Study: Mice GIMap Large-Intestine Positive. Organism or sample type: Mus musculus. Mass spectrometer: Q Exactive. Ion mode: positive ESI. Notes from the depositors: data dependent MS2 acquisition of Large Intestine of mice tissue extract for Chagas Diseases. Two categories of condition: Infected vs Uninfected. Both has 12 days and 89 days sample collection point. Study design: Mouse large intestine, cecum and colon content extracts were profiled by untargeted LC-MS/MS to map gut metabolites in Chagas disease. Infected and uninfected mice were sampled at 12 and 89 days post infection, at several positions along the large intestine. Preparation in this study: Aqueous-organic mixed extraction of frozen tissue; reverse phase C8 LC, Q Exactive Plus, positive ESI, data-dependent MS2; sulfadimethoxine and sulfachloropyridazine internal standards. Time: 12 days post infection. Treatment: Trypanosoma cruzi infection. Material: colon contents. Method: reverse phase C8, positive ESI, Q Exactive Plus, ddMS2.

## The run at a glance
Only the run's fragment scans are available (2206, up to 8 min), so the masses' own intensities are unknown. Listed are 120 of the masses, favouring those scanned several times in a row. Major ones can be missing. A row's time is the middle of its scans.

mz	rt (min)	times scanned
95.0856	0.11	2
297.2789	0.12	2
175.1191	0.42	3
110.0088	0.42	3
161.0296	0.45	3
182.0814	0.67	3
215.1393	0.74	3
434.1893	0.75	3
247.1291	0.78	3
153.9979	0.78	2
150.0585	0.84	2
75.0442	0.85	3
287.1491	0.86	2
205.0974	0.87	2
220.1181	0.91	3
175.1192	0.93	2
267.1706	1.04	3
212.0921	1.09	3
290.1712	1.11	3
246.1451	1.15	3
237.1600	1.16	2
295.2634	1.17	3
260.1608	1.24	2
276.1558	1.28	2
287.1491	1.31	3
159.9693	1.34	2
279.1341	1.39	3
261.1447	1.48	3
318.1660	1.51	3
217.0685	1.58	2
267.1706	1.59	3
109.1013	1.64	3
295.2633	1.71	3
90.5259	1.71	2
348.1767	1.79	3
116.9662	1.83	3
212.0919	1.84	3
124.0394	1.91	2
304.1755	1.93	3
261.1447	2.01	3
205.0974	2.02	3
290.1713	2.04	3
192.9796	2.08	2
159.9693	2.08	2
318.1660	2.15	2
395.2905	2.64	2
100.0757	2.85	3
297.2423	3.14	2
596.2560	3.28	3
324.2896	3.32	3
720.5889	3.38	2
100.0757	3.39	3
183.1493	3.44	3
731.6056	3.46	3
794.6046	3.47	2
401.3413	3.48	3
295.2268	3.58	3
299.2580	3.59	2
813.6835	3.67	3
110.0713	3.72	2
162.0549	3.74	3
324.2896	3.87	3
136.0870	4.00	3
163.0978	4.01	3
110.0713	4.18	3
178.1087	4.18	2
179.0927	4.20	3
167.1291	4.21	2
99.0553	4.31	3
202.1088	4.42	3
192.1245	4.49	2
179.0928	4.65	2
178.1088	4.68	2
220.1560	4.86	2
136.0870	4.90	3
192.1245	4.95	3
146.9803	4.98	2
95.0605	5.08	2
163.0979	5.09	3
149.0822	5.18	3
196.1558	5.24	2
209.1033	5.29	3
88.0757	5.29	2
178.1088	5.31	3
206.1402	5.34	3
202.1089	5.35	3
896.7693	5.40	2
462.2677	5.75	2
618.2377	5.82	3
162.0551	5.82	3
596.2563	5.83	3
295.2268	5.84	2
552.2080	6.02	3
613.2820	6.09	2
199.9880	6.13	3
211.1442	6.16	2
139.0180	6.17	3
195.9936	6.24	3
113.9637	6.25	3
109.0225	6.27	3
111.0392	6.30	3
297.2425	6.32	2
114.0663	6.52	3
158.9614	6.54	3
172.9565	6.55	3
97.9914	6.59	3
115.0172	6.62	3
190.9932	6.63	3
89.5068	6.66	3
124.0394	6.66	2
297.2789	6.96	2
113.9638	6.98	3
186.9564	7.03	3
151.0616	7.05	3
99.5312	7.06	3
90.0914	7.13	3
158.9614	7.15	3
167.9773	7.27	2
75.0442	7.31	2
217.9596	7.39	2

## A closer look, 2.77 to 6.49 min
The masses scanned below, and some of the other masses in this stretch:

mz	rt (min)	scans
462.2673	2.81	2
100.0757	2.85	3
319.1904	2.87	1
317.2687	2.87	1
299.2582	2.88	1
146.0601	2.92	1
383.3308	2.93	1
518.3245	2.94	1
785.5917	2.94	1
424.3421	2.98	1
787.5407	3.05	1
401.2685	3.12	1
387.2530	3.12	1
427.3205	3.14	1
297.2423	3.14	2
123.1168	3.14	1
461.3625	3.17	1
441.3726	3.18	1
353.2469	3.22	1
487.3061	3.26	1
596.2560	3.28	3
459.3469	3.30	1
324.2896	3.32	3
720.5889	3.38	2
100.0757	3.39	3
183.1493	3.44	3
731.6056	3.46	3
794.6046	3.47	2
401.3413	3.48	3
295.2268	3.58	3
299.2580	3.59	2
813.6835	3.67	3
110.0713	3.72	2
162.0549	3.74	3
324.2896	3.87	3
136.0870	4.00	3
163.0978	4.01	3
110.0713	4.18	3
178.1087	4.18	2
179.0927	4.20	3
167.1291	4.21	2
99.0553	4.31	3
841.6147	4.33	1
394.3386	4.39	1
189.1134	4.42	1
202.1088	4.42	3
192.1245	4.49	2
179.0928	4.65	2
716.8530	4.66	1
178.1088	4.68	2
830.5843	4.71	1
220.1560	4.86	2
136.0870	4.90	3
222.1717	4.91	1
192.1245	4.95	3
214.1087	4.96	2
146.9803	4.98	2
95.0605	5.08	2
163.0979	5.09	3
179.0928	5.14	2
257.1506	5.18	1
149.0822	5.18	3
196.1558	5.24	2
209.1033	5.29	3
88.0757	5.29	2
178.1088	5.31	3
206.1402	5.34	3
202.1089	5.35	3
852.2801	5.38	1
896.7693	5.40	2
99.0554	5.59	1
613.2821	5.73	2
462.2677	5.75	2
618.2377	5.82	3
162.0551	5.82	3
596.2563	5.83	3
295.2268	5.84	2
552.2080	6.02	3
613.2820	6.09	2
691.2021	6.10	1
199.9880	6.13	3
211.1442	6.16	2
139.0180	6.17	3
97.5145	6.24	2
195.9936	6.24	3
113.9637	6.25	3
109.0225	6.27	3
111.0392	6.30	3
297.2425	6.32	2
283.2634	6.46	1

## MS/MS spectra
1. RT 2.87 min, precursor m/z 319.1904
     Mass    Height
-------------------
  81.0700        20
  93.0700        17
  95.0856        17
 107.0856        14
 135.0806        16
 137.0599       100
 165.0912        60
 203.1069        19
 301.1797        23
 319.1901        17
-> Likely formula C19H26O4 ([M+H]+, ion C19H27O4+).
Chance of each structure for C19H26O4 [M+H]+: 0.05 COc1cc(C2OCC3(CO)C(C)C=C(C)C2C3C)ccc1O; 0.03 2-Methoxyestriol, COc1cc2c(cc1O)CCC1C2CCC2(C)C(O)C(O)CC12; 0.03 CCC1C=C(C(=O)CCc2ccc(O)c(OC)c2)CCC1CO; 0.89 something else
Peak formulas, by exact mass: 319.1901 C19H27O4+ precursor; 301.1797 C19H25O3+ (loss of H2O); 203.1069 C13H15O2+; 165.0912 C10H13O2+; 137.0599 C8H9O2+; 135.0806 C9H11O+; 107.0856 C8H11+; 95.0856 C7H11+; 93.0700 C7H9+; 81.0700 C6H9+

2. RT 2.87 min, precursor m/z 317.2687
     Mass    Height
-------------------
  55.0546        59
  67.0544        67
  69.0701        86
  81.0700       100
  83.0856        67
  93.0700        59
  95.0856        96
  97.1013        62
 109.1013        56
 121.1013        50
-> [M+H]+ of C18H36O4; probably 9,10-Dihydroxystearic acid, CCCCCCCCC(O)C(O)CCCCCCCC(=O)O or a near isomer.
Peak formulas, by exact mass: 121.1013 C9H13+; 109.1013 C8H13+; 97.1013 C7H13+; 95.0856 C7H11+; 93.0700 C7H9+; 83.0856 C6H11+; 81.0700 C6H9+; 69.0701 C5H9+; 67.0544 C5H7+; 55.0546 C4H7+

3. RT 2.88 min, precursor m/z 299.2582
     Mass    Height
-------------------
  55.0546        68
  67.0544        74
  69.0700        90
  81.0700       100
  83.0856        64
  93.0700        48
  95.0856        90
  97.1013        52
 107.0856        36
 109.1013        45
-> Appears at about the same time as scan 2, and together they fit one molecule, C18H36O4, as [M+H]+ there and [M+H-H2O]+ here. The ion is then C18H35O3+.
Peak formulas, by exact mass: 109.1013 C8H13+; 107.0856 C8H11+; 97.1013 C7H13+; 95.0856 C7H11+; 93.0700 C7H9+; 83.0856 C6H11+; 81.0700 C6H9+; 69.0700 C5H9+; 67.0544 C5H7+; 55.0546 C4H7+

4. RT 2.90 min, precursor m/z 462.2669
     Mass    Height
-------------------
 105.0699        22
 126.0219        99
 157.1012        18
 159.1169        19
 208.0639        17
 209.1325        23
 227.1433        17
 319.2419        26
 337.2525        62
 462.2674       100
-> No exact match. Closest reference: Taurocholic acid, CC(CCC(=O)NCCS(=O)(=O)O)C1CCC2C3C(O)CC4CC(O)CCC4(C)C3CC(O)C12C ([M+H-2H2O]+ 480.2778), shifted by -18.0106 (-H2O). Ion formula C26H40NO4S+.
Peak formulas, by exact mass: 462.2674 C26H40NO4S+ precursor; 337.2525 C24H33O+; 319.2419 C24H31+; 209.1325 C16H17+; 208.0639 C7H14NO4S+; 159.1169 C12H15+; 157.1012 C12H13+; 126.0219 C2H8NO3S+; 105.0699 C8H9+

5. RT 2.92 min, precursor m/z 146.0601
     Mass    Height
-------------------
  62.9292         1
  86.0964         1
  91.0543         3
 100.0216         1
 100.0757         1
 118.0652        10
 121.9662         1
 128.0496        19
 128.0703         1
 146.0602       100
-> The ion is C9H8NO+.
Peak formulas, by exact mass: 146.0602 C9H8NO+ precursor; 128.0496 C9H6N+ (loss of H2O); 118.0652 C8H8N+ (loss of CO); 91.0543 C7H7+ (loss of C2HNO)

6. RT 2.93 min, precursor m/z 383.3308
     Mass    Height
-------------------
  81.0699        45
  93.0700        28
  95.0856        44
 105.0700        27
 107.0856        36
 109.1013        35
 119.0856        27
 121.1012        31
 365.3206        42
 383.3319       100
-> The ion is C27H43O+.
Peak formulas, by exact mass: 383.3319 C27H43O+ precursor; 365.3206 C27H41+ (loss of H2O); 121.1012 C9H13+; 119.0856 C9H11+; 109.1013 C8H13+; 107.0856 C8H11+; 105.0700 C8H9+; 95.0856 C7H11+; 93.0700 C7H9+; 81.0699 C6H9+

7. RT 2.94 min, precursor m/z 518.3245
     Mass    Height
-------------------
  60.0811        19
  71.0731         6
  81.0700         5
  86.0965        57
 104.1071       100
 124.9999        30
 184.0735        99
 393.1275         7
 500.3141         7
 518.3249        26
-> Level 3: LPC 18:3 | C26H48NO7P | [M+H]+.
Peak formulas, by exact mass: 518.3249 C26H49NO7P+ precursor; 500.3141 C26H47NO6P+ (loss of H2O); 184.0735 C5H15NO4P+; 124.9999 C2H6O4P+; 104.1071 C5H14NO+; 86.0965 C5H12N+; 81.0700 C6H9+; 60.0811 C3H10N+

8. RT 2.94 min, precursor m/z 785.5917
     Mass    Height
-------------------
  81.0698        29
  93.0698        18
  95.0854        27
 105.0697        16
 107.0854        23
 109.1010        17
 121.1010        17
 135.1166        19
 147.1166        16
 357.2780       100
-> The ion is C48H81O8+. Class: Steroids and steroid derivatives.
Peak formulas, by exact mass: 357.2780 C24H37O2+; 147.1166 C11H15+; 135.1166 C10H15+; 121.1010 C9H13+; 109.1010 C8H13+; 107.0854 C8H11+; 105.0697 C8H9+; 95.0854 C7H11+; 93.0698 C7H9+; 81.0698 C6H9+

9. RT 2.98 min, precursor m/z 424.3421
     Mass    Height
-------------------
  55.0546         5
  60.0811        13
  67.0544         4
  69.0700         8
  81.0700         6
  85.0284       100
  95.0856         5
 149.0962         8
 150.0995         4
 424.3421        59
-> The ion is C25H46NO4+.
Peak formulas, by exact mass: 424.3421 C25H46NO4+ precursor; 149.0962 C10H13O+; 95.0856 C7H11+; 85.0284 C4H5O2+; 81.0700 C6H9+; 69.0700 C5H9+; 67.0544 C5H7+; 60.0811 C3H10N+; 55.0546 C4H7+

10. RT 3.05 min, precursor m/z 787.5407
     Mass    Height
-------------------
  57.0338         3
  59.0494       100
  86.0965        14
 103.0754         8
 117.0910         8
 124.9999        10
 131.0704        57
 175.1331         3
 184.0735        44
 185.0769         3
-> Small ions: 131.0704 C6H11O3+, 117.0910 C6H13O2+, 103.0754 C5H11O2+, 86.0965 C5H12N+, 59.0494 C3H7O+. No confident formula. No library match.

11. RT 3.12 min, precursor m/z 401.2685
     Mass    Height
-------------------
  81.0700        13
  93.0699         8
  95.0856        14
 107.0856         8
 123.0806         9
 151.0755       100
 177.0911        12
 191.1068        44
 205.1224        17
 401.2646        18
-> The ion is C25H37O4+. Class: Prenol lipids.
Peak formulas, by exact mass: 401.2646 C25H37O4+ precursor; 205.1224 C13H17O2+; 191.1068 C12H15O2+; 177.0911 C11H13O2+; 151.0755 C9H11O2+; 123.0806 C8H11O+; 107.0856 C8H11+; 95.0856 C7H11+; 93.0699 C7H9+; 81.0700 C6H9+

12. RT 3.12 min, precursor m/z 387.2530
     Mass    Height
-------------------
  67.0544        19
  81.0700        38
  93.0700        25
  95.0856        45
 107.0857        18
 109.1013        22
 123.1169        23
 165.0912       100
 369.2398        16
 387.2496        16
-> The ion is C24H35O4+.
Chance of each structure for C24H34O4 [M+H]+: 0.11 9'-Carboxy-alpha-tocotrienol, CC(=CCCC1(C)CCc2c(C)c(O)c(C)c(C)c2O1)CCC=C(C)C(=O)O; 0.03 CC(=CCCC1(C)CCc2cc(O)cc(C)c2O1)CCC=C(C)CCC(=O)O; 0.86 something else
Peak formulas, by exact mass: 387.2496 C24H35O4+ precursor; 165.0912 C10H13O2+; 123.1169 C9H15+; 109.1013 C8H13+; 107.0857 C8H11+; 95.0856 C7H11+; 93.0700 C7H9+; 81.0700 C6H9+; 67.0544 C5H7+

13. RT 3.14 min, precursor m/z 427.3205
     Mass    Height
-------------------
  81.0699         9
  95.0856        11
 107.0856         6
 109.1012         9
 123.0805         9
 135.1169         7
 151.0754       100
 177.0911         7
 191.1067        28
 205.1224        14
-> The ion is C28H43O3+.
Chance of each structure for C28H42O3 [M+H]+: 0.17 13'-Hydroxy-gamma-tocotrienol, CC(=CCCC(C)=CCCC(C)=CCCC1(C)CCc2cc(O)c(C)c(C)c2O1)CO; 0.83 something else
Peak formulas, by exact mass: 205.1224 C13H17O2+; 191.1067 C12H15O2+; 177.0911 C11H13O2+; 151.0754 C9H11O2+; 135.1169 C10H15+; 123.0805 C8H11O+; 109.1012 C8H13+; 107.0856 C8H11+; 95.0856 C7H11+; 81.0699 C6H9+

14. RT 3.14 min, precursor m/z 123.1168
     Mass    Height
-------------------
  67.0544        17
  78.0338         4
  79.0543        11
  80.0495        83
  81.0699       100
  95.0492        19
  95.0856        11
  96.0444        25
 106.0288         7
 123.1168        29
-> The ion is C9H15+.
Peak formulas, by exact mass: 123.1168 C9H15+ precursor; 95.0856 C7H11+ (loss of C2H4); 81.0699 C6H9+ (loss of C3H6); 79.0543 C6H7+ (loss of C3H8); 67.0544 C5H7+ (loss of C4H8)

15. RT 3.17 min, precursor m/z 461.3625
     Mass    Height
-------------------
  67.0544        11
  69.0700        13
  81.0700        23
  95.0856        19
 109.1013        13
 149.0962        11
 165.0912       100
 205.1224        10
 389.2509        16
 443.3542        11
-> The ion is C29H49O4+.
Peak formulas, by exact mass: 205.1224 C13H17O2+; 165.0912 C10H13O2+; 149.0962 C10H13O+; 109.1013 C8H13+; 95.0856 C7H11+; 81.0700 C6H9+; 69.0700 C5H9+; 67.0544 C5H7+

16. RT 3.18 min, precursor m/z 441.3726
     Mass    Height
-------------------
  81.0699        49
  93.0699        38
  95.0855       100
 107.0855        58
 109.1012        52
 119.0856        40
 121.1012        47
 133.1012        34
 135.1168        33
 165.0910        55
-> The ion is C30H49O2+. Class: Prenol lipids.
Peak formulas, by exact mass: 165.0910 C10H13O2+; 135.1168 C10H15+; 133.1012 C10H13+; 121.1012 C9H13+; 119.0856 C9H11+; 109.1012 C8H13+; 107.0855 C8H11+; 95.0855 C7H11+; 93.0699 C7H9+; 81.0699 C6H9+

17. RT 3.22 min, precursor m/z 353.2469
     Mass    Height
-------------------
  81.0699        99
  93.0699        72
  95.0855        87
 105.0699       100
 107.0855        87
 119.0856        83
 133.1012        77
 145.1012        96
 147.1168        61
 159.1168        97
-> The ion is C24H33O2+.
Peak formulas, by exact mass: 159.1168 C12H15+; 147.1168 C11H15+; 145.1012 C11H13+; 133.1012 C10H13+; 119.0856 C9H11+; 107.0855 C8H11+; 105.0699 C8H9+; 95.0855 C7H11+; 93.0699 C7H9+; 81.0699 C6H9+

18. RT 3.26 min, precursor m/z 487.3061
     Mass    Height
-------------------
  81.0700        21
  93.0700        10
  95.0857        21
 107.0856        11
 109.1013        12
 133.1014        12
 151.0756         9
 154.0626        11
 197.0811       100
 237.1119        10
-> The ion is C29H43O6+.
Peak formulas, by exact mass: 237.1119 C13H17O4+; 197.0811 C10H13O4+; 154.0626 C8H10O3+•; 151.0756 C9H11O2+; 133.1014 C10H13+; 109.1013 C8H13+; 107.0856 C8H11+; 95.0857 C7H11+; 93.0700 C7H9+; 81.0700 C6H9+

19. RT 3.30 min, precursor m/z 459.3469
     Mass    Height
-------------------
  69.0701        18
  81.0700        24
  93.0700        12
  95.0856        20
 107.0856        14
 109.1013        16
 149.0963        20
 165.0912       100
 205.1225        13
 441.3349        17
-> The ion is C29H47O4+.
Peak formulas, by exact mass: 205.1225 C13H17O2+; 165.0912 C10H13O2+; 149.0963 C10H13O+; 109.1013 C8H13+; 107.0856 C8H11+; 95.0856 C7H11+; 93.0700 C7H9+; 81.0700 C6H9+; 69.0701 C5H9+

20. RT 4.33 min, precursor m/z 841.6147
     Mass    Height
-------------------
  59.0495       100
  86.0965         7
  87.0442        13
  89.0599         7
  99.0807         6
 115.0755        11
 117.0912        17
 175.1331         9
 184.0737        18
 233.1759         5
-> Small ions: 117.0912 C6H13O2+, 115.0755 C6H11O2+, 99.0807 C6H11O+, 89.0599 C4H9O2+, 87.0442 C4H7O2+, 86.0965 C5H12N+, 59.0495 C3H7O+. No confident formula. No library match.

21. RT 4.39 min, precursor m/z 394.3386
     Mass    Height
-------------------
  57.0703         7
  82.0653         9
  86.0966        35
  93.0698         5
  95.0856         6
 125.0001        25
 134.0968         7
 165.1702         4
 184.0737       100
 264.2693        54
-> Small ions: 134.0968 C9H12N+, 95.0856 C7H11+, 86.0966 C5H12N+, 82.0653 C5H8N+, 57.0703 C4H9+. No confident formula. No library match.

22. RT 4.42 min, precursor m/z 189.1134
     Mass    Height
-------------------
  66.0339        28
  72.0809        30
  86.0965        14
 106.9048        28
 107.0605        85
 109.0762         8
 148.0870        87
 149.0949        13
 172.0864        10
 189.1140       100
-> The ion is C10H13N4+.
Peak formulas, by exact mass: 189.1140 C10H13N4+ precursor; 172.0864 C10H10N3+ (loss of NH3); 149.0949 C8H11N3+•; 148.0870 C8H10N3+ (loss of C2H3N); 109.0762 C6H9N2+ (loss of C4H4N2); 107.0605 C6H7N2+ (loss of C4H6N2); 72.0809 C4H10N+; 66.0339 C4H4N+

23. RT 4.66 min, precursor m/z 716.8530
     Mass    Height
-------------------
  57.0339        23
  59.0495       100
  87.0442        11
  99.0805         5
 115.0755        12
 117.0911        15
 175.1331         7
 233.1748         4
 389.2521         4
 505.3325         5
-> Small ions: 117.0911 C6H13O2+, 115.0755 C6H11O2+, 87.0442 C4H7O2+, 59.0495 C3H7O+, 57.0339 C3H5O+. No confident formula. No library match.

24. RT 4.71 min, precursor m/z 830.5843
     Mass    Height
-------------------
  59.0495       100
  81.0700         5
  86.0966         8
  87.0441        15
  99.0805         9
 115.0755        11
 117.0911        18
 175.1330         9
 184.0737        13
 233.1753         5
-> Small ions: 117.0911 C6H13O2+, 115.0755 C6H11O2+, 99.0805 C6H11O+, 87.0441 C4H7O2+, 86.0966 C5H12N+, 59.0495 C3H7O+. No confident formula. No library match.

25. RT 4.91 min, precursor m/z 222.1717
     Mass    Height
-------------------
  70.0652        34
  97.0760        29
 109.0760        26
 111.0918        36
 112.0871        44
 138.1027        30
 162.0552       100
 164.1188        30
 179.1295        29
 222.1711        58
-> Likely formula C11H19N5 ([M+H]+, ion C11H20N5+).
Peak formulas, by exact mass: 222.1711 C11H20N5+ precursor; 179.1295 C9H15N4+ (loss of C2H5N); 164.1188 C9H14N3+ (loss of C2H6N2); 138.1027 C7H12N3+ (loss of C4H8N2); 112.0871 C5H10N3+; 111.0918 C6H11N2+; 109.0760 C6H9N2+; 97.0760 C5H9N2+; 70.0652 C4H8N+

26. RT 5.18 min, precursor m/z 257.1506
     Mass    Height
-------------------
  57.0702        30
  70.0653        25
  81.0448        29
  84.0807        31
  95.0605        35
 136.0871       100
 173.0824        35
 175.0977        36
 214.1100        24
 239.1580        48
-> The ion is C13H17N6+. Another ion of the same compound would help confirm this.
Peak formulas, by exact mass: 175.0977 C9H11N4+ (loss of C4H6N2); 173.0824 C9H9N4+ (loss of C4H8N2); 136.0871 C7H10N3+; 95.0605 C5H7N2+; 84.0807 C5H10N+; 81.0448 C4H5N2+; 70.0653 C4H8N+; 57.0702 C4H9+

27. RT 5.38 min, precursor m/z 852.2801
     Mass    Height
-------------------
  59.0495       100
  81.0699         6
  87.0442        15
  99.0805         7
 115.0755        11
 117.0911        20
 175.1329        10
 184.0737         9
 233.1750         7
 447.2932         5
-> Small ions: 117.0911 C6H13O2+, 115.0755 C6H11O2+, 99.0805 C6H11O+, 87.0442 C4H7O2+, 81.0699 C6H9+, 59.0495 C3H7O+. No confident formula. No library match.

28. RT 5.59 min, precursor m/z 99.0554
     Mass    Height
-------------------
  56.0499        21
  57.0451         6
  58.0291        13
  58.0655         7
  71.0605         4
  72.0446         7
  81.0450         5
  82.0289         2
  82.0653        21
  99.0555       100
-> The ion is C4H7N2O+.
Peak formulas, by exact mass: 99.0555 C4H7N2O+ precursor; 82.0289 C4H4NO+ (loss of NH3); 81.0450 C4H5N2+ (loss of H2O); 72.0446 C3H6NO+ (loss of HCN); 71.0605 C3H7N2+ (loss of CO); 58.0291 C2H4NO+ (loss of C2H3N); 57.0451 C2H5N2+ (loss of C2H2O); 56.0499 C3H6N+ (loss of HNCO)

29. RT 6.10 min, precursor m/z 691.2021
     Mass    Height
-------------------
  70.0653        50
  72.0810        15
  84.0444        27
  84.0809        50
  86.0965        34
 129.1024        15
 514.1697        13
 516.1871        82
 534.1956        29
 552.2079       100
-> Small ions: 129.1024 C6H13N2O+, 86.0965 C5H12N+, 84.0809 C5H10N+, 84.0444 C4H6NO+, 72.0810 C4H10N+, 70.0653 C4H8N+. Commonly read as 86.0965 (leucine or isoleucine immonium), 84.0809 (lysine or pipecolate immonium), 84.0444 (glutamate or glutamine fragment), though other structures fit. No confident formula. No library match.

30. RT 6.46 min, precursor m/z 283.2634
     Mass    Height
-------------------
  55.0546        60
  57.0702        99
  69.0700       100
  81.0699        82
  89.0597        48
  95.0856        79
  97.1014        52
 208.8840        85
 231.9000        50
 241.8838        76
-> The ion is C18H35O2+.
Peak formulas, by exact mass: 97.1014 C7H13+; 95.0856 C7H11+; 81.0699 C6H9+; 69.0700 C5H9+; 57.0702 C4H9+; 55.0546 C4H7+

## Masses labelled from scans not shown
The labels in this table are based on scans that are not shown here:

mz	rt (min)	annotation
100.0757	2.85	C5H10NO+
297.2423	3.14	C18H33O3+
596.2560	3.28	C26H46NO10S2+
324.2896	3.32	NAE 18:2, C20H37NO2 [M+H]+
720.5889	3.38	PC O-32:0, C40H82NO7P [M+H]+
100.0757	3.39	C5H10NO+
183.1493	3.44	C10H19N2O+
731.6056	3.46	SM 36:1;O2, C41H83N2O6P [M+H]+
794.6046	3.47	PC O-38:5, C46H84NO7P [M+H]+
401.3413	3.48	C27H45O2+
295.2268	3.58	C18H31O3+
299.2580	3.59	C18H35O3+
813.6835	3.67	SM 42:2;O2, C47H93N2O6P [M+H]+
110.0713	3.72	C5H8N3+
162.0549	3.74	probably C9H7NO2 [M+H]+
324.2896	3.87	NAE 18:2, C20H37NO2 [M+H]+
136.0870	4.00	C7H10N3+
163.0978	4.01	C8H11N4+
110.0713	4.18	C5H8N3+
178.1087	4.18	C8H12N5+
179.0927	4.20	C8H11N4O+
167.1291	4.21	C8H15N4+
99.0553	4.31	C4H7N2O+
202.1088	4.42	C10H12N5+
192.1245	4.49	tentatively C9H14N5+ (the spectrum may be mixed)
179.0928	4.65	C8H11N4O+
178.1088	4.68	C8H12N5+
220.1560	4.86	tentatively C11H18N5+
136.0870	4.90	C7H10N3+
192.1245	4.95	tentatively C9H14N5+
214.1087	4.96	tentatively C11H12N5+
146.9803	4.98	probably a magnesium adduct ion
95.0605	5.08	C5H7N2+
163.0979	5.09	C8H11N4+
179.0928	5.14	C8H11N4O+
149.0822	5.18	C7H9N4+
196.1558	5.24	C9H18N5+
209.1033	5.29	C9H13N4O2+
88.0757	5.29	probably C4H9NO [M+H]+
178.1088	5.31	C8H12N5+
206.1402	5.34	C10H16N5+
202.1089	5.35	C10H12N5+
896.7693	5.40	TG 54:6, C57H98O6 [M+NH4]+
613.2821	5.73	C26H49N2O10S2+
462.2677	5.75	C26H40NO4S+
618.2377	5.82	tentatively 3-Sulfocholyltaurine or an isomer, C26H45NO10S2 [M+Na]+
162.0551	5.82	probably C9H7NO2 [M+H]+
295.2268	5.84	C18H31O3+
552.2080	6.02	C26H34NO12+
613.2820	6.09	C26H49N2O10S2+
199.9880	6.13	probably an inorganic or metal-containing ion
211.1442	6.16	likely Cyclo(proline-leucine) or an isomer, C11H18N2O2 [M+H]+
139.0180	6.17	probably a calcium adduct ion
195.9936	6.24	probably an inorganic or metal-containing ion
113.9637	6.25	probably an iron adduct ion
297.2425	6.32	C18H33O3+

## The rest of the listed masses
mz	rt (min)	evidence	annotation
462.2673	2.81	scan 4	C26H40NO4S+
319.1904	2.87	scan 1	probably C19H26O4 [M+H]+
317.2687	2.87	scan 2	likely 9,10-Dihydroxystearic acid or an isomer, C18H36O4 [M+H]+
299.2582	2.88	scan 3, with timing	probably [M+H-H2O]+ of the molecule that gives 317.2687 (likely 9,10-Dihydroxystearic acid or an isomer)
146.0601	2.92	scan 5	C9H8NO+
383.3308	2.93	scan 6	C27H43O+
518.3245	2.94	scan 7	LPC 18:3, C26H48NO7P [M+H]+
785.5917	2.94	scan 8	C48H81O8+
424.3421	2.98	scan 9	C25H46NO4+
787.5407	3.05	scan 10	unassigned
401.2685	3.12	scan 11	C25H37O4+
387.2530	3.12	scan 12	C24H35O4+
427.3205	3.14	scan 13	C28H43O3+
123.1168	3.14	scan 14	C9H15+
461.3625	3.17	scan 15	C29H49O4+
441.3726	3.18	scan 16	C30H49O2+
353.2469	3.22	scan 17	C24H33O2+
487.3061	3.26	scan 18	C29H43O6+
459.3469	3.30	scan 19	C29H47O4+
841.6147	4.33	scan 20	unassigned
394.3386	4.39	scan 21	unassigned
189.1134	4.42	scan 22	C10H13N4+
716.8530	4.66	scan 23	unassigned
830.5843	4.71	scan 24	unassigned
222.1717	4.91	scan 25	probably C11H19N5 [M+H]+
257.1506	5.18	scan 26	probably C13H17N6+
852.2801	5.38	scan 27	unassigned
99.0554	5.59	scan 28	C4H7N2O+
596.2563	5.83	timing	probably [M+H]+ of the molecule that gives 618.2377 (tentatively 3-Sulfocholyltaurine or an isomer)
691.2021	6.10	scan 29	unassigned
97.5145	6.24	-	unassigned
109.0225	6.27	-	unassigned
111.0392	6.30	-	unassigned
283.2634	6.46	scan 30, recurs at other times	C18H35O2+ (perhaps background, or a peak's tail)

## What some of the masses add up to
- At 2.87 min, 2 masses probably come from one molecule, likely 9,10-Dihydroxystearic acid or an isomer (C18H36O4): 317.2687 [M+H]+ and 299.2582 [M+H-H2O]+.
- At 5.82 min, 2 masses probably come from one molecule, tentatively 3-Sulfocholyltaurine or an isomer (C26H45NO10S2): 618.2377 [M+Na]+ and 596.2563 [M+H]+.